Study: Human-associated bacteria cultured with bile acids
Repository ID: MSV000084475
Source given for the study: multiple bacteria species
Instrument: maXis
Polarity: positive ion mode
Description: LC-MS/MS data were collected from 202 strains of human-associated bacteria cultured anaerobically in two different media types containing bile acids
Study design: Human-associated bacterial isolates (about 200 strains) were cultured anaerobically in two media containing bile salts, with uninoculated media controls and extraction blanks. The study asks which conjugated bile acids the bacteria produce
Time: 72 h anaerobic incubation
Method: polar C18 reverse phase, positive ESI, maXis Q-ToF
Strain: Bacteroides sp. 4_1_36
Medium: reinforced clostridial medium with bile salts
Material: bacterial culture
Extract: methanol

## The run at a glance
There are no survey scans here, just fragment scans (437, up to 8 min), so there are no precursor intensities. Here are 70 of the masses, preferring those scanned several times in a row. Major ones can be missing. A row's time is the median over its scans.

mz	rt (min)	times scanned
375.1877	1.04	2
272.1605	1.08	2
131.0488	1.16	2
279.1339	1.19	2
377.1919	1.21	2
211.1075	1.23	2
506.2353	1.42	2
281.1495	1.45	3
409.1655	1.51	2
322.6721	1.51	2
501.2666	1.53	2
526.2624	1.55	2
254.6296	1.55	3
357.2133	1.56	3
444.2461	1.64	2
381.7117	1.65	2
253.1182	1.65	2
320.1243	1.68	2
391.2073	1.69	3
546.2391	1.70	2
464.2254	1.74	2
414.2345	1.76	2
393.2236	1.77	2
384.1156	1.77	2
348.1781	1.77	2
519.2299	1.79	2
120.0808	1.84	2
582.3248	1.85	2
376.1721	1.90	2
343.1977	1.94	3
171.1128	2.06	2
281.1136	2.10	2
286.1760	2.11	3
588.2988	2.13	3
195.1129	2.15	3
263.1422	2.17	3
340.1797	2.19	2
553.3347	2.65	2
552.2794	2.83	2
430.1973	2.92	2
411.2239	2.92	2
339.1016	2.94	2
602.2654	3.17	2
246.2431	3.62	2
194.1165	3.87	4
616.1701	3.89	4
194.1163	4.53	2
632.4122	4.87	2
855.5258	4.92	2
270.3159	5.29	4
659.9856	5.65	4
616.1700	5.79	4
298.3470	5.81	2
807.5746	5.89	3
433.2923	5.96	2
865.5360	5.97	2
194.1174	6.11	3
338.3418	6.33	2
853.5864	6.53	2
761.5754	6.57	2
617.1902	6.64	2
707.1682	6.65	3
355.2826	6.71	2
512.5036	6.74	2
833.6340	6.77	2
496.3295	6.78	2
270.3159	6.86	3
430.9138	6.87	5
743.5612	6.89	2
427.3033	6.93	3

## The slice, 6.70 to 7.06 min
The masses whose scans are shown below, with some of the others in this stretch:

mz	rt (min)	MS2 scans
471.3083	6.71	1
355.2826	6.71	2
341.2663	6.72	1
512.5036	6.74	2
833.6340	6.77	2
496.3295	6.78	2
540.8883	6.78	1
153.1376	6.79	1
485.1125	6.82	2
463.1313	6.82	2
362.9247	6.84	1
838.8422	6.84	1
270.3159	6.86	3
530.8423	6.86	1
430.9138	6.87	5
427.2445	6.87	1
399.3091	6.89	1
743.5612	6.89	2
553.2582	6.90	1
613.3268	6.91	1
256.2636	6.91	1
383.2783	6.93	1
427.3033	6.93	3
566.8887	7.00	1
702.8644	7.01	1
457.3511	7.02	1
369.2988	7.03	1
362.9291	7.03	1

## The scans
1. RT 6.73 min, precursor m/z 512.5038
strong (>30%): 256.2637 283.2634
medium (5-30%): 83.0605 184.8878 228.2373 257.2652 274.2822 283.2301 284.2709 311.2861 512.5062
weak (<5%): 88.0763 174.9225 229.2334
The ion is C32H66NO3+. A better scan would help confirm this.
Peak formulas, by exact mass: 88.0763 C4H10NO+; 256.2637 C16H34NO+; 283.2634 C18H35O2+; 512.5062 C32H66NO3+ (precursor)

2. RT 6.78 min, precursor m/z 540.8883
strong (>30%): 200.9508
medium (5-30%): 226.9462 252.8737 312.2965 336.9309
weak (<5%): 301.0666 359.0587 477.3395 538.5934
Likely inorganic or metal-containing ion. A better scan would help confirm this.

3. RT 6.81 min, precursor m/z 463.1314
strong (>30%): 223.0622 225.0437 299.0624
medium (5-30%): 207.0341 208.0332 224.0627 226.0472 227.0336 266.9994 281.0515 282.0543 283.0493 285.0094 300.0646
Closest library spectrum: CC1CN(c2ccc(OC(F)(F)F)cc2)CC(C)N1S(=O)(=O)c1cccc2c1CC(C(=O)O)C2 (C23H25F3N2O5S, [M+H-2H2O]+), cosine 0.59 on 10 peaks; too weak to name it.

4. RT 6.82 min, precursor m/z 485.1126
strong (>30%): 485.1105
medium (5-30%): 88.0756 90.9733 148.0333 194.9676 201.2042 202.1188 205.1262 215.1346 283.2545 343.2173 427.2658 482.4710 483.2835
Tentative composition C23H21F3N2NaO3S+. This ion alone may not settle the call.

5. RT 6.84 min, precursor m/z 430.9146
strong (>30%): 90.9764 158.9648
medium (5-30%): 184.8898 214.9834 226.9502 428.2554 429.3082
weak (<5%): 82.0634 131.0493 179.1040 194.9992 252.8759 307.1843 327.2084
Likely salt cluster ion.

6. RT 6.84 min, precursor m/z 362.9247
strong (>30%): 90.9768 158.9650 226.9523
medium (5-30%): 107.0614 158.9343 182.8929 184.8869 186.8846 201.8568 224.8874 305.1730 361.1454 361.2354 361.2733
Likely salt cluster ion.

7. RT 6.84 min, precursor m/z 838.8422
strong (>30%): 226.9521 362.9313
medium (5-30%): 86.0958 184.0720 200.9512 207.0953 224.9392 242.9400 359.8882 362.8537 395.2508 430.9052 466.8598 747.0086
Likely salt cluster ion. A better scan would help confirm this.

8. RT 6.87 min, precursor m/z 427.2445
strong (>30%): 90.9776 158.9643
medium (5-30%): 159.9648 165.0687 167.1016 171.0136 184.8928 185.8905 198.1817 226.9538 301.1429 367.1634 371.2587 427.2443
Tentative composition C24H36NaO5+. A better scan would help confirm this.

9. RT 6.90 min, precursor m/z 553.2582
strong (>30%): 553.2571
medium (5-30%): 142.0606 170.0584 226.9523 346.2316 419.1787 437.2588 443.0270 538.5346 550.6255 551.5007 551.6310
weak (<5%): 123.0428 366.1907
Low-mass fragments fit 142.0606 C5H8N3O2+.

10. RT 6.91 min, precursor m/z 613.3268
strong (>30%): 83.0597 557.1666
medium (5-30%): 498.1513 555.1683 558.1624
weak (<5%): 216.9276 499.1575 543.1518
Tentative composition C34H37N12+. A better scan would help confirm this. Some main peaks are unassigned, so the spectrum may be mixed.

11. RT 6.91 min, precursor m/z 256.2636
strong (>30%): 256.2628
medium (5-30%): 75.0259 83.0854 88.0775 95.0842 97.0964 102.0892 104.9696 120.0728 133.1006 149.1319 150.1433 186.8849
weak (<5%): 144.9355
The ion is C16H34NO+. A better scan would help confirm this.

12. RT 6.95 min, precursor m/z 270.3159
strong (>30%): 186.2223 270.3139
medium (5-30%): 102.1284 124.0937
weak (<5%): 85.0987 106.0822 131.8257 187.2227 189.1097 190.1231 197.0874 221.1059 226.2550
The ion is C18H40N+. Class: Organonitrogen compounds. A better scan would help confirm this.
Peak formulas, by exact mass: 102.1284 C6H16N+; 186.2223 C12H28N+ loss of C6H12; 270.3139 C18H40N+ (precursor)

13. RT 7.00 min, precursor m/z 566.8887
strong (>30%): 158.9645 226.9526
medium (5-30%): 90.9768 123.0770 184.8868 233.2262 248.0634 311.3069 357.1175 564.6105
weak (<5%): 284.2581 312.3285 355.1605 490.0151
Likely salt cluster ion.

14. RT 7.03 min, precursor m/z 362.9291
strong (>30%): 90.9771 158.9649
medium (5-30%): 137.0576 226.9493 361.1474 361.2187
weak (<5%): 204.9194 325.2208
Likely salt cluster ion.

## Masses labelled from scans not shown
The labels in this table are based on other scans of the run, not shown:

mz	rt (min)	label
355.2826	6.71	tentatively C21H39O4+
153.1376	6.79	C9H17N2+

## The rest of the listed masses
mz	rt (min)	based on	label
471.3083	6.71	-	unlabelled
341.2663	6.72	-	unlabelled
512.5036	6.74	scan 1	probably C32H66NO3+
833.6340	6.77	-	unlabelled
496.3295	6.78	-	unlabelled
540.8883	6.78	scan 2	probably an inorganic or metal-containing ion
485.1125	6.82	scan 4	tentatively C23H21F3N2NaO3S+
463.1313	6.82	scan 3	unlabelled
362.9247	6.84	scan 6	probably a salt cluster ion
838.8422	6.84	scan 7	probably a salt cluster ion
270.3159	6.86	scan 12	probably C18H40N+
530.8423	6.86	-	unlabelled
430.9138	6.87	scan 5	probably a salt cluster ion
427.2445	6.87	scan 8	tentatively C24H36NaO5+
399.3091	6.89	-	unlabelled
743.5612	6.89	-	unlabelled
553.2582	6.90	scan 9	unlabelled
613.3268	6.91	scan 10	tentatively C34H37N12+ (the spectrum may be mixed)
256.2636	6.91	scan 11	probably C16H34NO+
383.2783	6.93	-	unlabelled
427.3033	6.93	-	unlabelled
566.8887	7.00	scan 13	probably a salt cluster ion
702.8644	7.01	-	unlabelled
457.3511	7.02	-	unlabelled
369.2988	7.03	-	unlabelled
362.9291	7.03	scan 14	probably a salt cluster ion